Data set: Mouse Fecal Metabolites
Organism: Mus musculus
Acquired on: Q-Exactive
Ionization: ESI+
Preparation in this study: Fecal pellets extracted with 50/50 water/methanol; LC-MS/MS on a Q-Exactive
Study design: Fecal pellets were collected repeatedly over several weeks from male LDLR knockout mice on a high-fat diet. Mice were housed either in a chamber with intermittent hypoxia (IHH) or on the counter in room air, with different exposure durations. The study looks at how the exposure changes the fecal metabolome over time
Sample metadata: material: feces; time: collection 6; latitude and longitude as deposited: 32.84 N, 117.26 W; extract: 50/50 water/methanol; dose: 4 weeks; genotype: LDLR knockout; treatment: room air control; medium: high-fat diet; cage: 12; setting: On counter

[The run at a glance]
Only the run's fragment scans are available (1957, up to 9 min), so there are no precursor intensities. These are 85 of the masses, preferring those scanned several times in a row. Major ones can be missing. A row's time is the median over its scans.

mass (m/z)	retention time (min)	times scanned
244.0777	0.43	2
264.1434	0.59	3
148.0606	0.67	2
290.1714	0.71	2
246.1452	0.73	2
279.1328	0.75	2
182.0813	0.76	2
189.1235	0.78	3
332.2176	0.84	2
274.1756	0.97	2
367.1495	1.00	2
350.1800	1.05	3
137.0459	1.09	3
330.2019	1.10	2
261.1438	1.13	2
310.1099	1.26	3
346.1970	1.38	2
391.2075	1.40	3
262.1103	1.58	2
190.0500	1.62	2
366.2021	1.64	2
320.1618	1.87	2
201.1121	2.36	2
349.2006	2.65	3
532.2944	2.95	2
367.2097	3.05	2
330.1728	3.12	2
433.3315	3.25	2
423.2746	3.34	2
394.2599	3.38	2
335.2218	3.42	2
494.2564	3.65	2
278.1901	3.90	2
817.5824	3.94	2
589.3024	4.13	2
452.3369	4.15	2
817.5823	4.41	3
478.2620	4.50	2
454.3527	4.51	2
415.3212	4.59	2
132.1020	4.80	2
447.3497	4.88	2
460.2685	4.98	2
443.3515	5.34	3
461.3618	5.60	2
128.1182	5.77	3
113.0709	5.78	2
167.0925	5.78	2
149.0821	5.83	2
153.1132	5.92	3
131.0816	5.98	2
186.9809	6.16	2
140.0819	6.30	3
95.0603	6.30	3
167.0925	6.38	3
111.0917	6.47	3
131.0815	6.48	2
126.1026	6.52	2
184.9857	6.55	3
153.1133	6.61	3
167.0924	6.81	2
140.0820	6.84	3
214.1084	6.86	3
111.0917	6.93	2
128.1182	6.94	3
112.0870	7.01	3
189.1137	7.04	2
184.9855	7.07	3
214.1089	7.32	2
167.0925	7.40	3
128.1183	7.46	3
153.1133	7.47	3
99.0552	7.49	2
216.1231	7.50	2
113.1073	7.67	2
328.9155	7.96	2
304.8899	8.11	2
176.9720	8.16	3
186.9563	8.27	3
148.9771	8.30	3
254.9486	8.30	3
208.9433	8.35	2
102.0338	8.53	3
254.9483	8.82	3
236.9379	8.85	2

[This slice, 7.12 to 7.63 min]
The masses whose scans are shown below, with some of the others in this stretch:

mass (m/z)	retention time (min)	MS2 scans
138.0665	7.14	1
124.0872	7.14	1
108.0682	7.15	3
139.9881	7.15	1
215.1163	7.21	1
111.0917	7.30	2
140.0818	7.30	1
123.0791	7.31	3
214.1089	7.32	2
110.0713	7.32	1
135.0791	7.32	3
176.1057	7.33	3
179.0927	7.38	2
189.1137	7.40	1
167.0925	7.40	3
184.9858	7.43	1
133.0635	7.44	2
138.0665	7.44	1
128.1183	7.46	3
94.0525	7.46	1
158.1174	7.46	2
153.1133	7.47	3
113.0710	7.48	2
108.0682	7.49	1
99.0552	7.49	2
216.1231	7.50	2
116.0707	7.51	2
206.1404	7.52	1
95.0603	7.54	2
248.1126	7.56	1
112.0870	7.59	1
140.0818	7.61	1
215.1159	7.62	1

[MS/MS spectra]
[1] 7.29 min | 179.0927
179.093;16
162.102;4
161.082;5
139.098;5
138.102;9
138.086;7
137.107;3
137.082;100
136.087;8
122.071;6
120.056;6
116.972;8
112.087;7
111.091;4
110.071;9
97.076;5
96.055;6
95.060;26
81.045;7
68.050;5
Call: Ion C8H11N4O+, likely [M+H]+ of C8H10N4O; structure open.
Peak formulas, by exact mass: 68.050 = C4H6N+ (loss of C4H5N3O); 81.045 = C4H5N2+ (loss of C4H6N2O); 95.060 = C5H7N2+ (loss of C3H4N2O); 96.055 = C4H6N3+ (loss of C4H5NO); 97.076 = C5H9N2+ (loss of C3H2N2O); 110.071 = C5H8N3+ (loss of C3H3NO); 112.087 = C5H10N3+ (loss of C3HNO); 120.056 = C6H6N3+ (loss of C2H5NO); 122.071 = C6H8N3+ (loss of C2H3NO); 136.087 = C7H10N3+ (loss of HNCO); 137.082 = C6H9N4+ (loss of C2H2O); 161.082 = C8H9N4+ (loss of H2O); 179.093 = C8H11N4O+ (precursor)

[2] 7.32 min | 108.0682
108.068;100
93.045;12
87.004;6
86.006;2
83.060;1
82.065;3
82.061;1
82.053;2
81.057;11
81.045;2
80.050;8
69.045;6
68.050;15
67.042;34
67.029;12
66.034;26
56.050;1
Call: Precursor loses HCN to 81.057. Fragments with one fitting formula: 93.045 C5H5N2+, 81.045 C4H5N2+, 80.050 C5H6N+, 69.045 C3H5N2+, 68.050 C4H6N+, 67.029 C3H3N2+, 66.034 C4H4N+.

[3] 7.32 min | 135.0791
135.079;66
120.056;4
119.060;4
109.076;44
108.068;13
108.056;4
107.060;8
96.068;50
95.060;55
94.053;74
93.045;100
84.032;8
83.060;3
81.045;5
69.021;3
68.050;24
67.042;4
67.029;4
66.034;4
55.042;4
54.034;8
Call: Precursor loses HCN to 108.068. Fragments with one fitting formula: 107.060 C6H7N2+, 95.060 C5H7N2+, 93.045 C5H5N2+, 68.050 C4H6N+.

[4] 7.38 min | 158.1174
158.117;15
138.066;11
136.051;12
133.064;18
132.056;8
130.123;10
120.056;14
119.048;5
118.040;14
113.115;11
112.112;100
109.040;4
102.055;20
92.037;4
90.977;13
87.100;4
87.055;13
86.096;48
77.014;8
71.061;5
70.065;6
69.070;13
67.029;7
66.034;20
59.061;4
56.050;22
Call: Ion C8H16NO2+, likely [M+H]+ of C8H15NO2; structure open.
Peak formulas, by exact mass: 56.050 = C3H6N+ (loss of C5H10O2); 66.034 = C4H4N+; 69.070 = C5H9+ (loss of C3H7NO2); 70.065 = C4H8N+ (loss of C4H8O2); 86.096 = C5H12N+ (loss of C3H4O2); 102.055 = C4H8NO2+ (loss of C4H8); 112.112 = C7H14N+ (loss of CH2O2); 130.123 = C7H16NO+ (loss of CO); 158.117 = C8H16NO2+ (precursor)
Chance of each structure for C8H15NO2 [M+H]+: 2-methyl-4-(2-methylpropyl)-1,3-oxazolidin-5-one, CC(C)CC1NC(C)OC1=O, p=0.19; none of these, p=0.81

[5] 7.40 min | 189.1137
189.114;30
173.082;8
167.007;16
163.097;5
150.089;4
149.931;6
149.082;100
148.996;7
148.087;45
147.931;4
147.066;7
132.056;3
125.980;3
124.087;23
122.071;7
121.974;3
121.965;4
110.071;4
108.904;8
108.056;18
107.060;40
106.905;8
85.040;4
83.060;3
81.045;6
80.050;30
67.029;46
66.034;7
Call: Ion formula probably C10H13N4+.
Peak formulas, by exact mass: 66.034 = C4H4N+ (loss of C6H9N3); 67.029 = C3H3N2+ (loss of C7H10N2); 80.050 = C5H6N+ (loss of C5H7N3); 81.045 = C4H5N2+ (loss of C6H8N2); 107.060 = C6H7N2+ (loss of C4H6N2); 108.056 = C5H6N3+ (loss of C5H7N); 122.071 = C6H8N3+ (loss of C4H5N); 124.087 = C6H10N3+ (loss of C4H3N); 147.066 = C7H7N4+ (loss of C3H6); 148.087 = C8H10N3+ (loss of C2H3N); 149.082 = C7H9N4+ (loss of C3H4); 163.097 = C8H11N4+ (loss of C2H2); 173.082 = C9H9N4+ (loss of CH4); 189.114 = C10H13N4+ (precursor)

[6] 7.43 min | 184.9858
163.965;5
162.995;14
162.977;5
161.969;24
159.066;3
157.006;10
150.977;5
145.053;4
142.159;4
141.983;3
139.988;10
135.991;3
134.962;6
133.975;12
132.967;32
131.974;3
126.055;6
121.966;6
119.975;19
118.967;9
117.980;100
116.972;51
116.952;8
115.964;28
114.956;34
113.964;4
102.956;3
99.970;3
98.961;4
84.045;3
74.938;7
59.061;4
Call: Reads as inorganic or metal-containing ion.

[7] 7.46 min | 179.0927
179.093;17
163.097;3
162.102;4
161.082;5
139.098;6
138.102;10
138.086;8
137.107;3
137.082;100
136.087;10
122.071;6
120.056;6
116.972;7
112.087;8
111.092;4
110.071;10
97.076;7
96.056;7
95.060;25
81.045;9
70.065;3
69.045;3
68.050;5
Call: Ion C8H11N4O+, likely [M+H]+ of C8H10N4O; structure open.
Peak formulas, by exact mass: 68.050 = C4H6N+ (loss of C4H5N3O); 81.045 = C4H5N2+ (loss of C4H6N2O); 95.060 = C5H7N2+ (loss of C3H4N2O); 96.056 = C4H6N3+ (loss of C4H5NO); 97.076 = C5H9N2+ (loss of C3H2N2O); 110.071 = C5H8N3+ (loss of C3H3NO); 111.092 = C6H11N2+ (loss of C2N2O); 112.087 = C5H10N3+ (loss of C3HNO); 120.056 = C6H6N3+ (loss of C2H5NO); 122.071 = C6H8N3+ (loss of C2H3NO); 136.087 = C7H10N3+ (loss of HNCO); 137.082 = C6H9N4+ (loss of C2H2O); 161.082 = C8H9N4+ (loss of H2O); 179.093 = C8H11N4O+ (precursor)

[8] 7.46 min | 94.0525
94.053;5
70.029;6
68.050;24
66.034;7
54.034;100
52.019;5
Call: Fragments with one fitting formula: 66.034 C4H4N+, 54.034 C3H4N+, 52.019 C3H2N+.

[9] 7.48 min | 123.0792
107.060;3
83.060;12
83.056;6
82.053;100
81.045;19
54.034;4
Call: Fragments with one fitting formula: 83.060 C4H7N2+, 81.045 C4H5N2+.

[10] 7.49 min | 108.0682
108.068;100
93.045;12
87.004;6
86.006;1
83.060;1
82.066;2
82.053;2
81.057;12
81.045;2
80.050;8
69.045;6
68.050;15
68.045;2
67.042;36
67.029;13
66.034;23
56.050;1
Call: Precursor loses HCN to 81.057. Fragments with one fitting formula: 93.045 C5H5N2+, 81.045 C4H5N2+, 80.050 C5H6N+, 69.045 C3H5N2+, 68.050 C4H6N+, 67.029 C3H3N2+, 66.034 C4H4N+.

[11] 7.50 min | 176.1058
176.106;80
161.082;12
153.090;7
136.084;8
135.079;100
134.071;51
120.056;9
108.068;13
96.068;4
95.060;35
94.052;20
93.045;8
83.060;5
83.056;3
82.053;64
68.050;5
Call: Ion formula probably C11H14NO+. This spectrum alone may not be enough to confirm it.

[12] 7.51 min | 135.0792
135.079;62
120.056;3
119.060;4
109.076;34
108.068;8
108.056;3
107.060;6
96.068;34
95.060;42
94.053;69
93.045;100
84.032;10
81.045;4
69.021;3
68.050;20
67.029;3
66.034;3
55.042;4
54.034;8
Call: Fragments with one fitting formula: 95.060 C5H7N2+, 93.045 C5H5N2+, 68.050 C4H6N+.

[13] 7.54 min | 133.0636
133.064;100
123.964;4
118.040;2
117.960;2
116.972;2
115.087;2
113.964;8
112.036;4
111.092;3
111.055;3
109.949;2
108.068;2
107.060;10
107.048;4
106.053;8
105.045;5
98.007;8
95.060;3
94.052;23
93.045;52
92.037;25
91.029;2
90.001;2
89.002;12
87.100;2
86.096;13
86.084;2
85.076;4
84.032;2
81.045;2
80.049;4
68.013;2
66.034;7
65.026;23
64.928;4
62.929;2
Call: Precursor loses HCN to 106.053. Fragments with one fitting formula: 105.045 C6H5N2+, 93.045 C5H5N2+, 86.096 C5H12N+, 66.034 C4H4N+.

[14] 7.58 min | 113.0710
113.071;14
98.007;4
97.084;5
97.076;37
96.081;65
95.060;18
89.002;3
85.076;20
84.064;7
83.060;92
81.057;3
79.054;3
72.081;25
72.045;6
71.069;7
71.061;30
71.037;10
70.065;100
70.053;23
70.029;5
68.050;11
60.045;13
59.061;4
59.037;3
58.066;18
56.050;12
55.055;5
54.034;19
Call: Ion C5H9N2O+, likely [M+H]+ of C5H8N2O; structure open.
Peak formulas, by exact mass: 54.034 = C3H4N+ (loss of C2H5NO); 55.055 = C4H7+ (loss of CH2N2O); 56.050 = C3H6N+ (loss of C2H3NO); 58.066 = C3H8N+ (loss of C2HNO); 59.061 = C2H7N2+ (loss of C3H2O); 60.045 = C2H6NO+ (loss of C3H3N); 68.050 = C4H6N+ (loss of CH3NO); 70.029 = C3H4NO+ (loss of C2H5N); 70.065 = C4H8N+ (loss of HNCO); 71.061 = C3H7N2+ (loss of C2H2O); 72.045 = C3H6NO+ (loss of C2H3N); 83.060 = C4H7N2+ (loss of CH2O); 85.076 = C4H9N2+ (loss of CO); 95.060 = C5H7N2+ (loss of H2O); 113.071 = C5H9N2O+ (precursor)

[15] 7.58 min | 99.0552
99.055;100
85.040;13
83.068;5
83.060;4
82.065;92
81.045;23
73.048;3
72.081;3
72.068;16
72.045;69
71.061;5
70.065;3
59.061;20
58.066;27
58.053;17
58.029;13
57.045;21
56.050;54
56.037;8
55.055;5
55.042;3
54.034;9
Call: Ion C4H7N2O+, likely [M+H]+ of C4H6N2O; structure open.
Peak formulas, by exact mass: 54.034 = C3H4N+ (loss of CH3NO); 56.050 = C3H6N+ (loss of HNCO); 57.045 = C2H5N2+ (loss of C2H2O); 58.029 = C2H4NO+ (loss of C2H3N); 71.061 = C3H7N2+ (loss of CO); 72.045 = C3H6NO+ (loss of HCN); 81.045 = C4H5N2+ (loss of H2O); 85.040 = C3H5N2O+ (loss of CH2); 99.055 = C4H7N2O+ (precursor)

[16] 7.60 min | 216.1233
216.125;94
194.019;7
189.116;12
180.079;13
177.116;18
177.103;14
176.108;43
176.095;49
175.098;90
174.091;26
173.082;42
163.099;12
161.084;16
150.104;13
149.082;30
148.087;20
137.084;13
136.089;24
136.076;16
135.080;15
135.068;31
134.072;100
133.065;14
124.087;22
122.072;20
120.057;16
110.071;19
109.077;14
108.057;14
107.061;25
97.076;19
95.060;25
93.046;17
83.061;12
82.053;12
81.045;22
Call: Ion formula probably C11H14N5+. This scan alone may not settle the call.
Peak formulas, by exact mass: 81.045 = C4H5N2+ (loss of C7H9N3); 83.061 = C4H7N2+ (loss of C7H7N3); 93.046 = C5H5N2+ (loss of C6H9N3); 95.060 = C5H7N2+ (loss of C6H7N3); 97.076 = C5H9N2+ (loss of C6H5N3); 107.061 = C6H7N2+ (loss of C5H7N3); 109.077 = C6H9N2+ (loss of C5H5N3); 110.071 = C5H8N3+ (loss of C6H6N2); 122.072 = C6H8N3+ (loss of C5H6N2); 124.087 = C6H10N3+ (loss of C5H4N2); 134.072 = C7H8N3+ (loss of C4H6N2); 135.080 = C7H9N3+•; 148.087 = C8H10N3+ (loss of C3H4N2); 149.082 = C7H9N4+ (loss of C4H5N); 173.082 = C9H9N4+ (loss of C2H5N); 174.091 = C9H10N4+•; 175.098 = C9H11N4+ (loss of C2H3N); 216.125 = C11H14N5+ (precursor)

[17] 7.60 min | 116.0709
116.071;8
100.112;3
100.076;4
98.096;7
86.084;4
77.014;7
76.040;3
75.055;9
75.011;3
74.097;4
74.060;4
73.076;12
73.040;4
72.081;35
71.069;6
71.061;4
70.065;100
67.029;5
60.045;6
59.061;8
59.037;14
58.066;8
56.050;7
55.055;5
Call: Likely Proline, O=C(O)C1CCCN1 (C5H9NO2, [M+H]+). Likely class: Carboxylic acids and derivatives.
Peak formulas, by exact mass: 55.055 = C4H7+ (loss of CH3NO2); 56.050 = C3H6N+ (loss of C2H4O2); 58.066 = C3H8N+ (loss of C2H2O2); 60.045 = C2H6NO+ (loss of C3H4O); 70.065 = C4H8N+ pyrrolinium (proline/pyrrolidine immonium); 72.081 = C4H10N+ (loss of CO2); 116.071 = C5H10NO2+ (precursor)
Chance of each structure for C5H9NO2 [M+H]+: Proline, O=C(O)C1CCCN1, p=0.71; 2-(prop-1-enylamino)acetic acid, CC=CNCC(=O)O, p=0.05; none of these, p=0.24

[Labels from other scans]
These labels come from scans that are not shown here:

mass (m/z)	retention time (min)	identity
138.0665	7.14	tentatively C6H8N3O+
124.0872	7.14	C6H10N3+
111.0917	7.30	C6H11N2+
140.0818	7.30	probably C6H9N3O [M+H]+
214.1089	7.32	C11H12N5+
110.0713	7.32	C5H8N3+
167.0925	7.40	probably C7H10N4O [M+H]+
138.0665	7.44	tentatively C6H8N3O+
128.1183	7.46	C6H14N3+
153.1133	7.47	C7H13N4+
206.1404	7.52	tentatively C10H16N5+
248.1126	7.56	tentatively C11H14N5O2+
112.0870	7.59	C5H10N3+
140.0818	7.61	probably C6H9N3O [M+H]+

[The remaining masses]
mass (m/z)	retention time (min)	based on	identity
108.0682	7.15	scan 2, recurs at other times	unlabelled (perhaps background, or a peak's tail)
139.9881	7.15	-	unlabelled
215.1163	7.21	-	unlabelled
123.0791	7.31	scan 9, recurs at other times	unlabelled (perhaps background, or a peak's tail)
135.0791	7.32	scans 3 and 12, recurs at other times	unlabelled (perhaps background, or a peak's tail)
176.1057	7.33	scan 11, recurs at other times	tentatively C11H14NO+ (perhaps background, or a peak's tail)
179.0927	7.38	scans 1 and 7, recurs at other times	probably C8H10N4O [M+H]+ (perhaps background, or a peak's tail)
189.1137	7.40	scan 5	tentatively C10H13N4+
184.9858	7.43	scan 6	probably an inorganic or metal-containing ion
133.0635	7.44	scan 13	unlabelled
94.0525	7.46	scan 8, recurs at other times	unlabelled (perhaps background, or a peak's tail)
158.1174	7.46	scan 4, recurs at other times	probably C8H15NO2 [M+H]+ (perhaps background, or a peak's tail)
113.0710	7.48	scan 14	probably C5H8N2O [M+H]+
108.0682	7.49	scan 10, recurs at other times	unlabelled (perhaps background, or a peak's tail)
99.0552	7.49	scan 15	probably C4H6N2O [M+H]+
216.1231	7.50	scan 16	tentatively C11H14N5+
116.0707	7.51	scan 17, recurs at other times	likely Proline, C5H9NO2 [M+H]+ (perhaps background, or a peak's tail)
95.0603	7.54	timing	probably [M+H-H2O]+ of the molecule that gives 113.0710 (C5H8N2O)
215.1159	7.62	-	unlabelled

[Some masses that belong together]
- At 7.48 min, 2 masses probably come from one molecule, C5H8N2O: 113.0710 [M+H]+ and 95.0603 [M+H-H2O]+.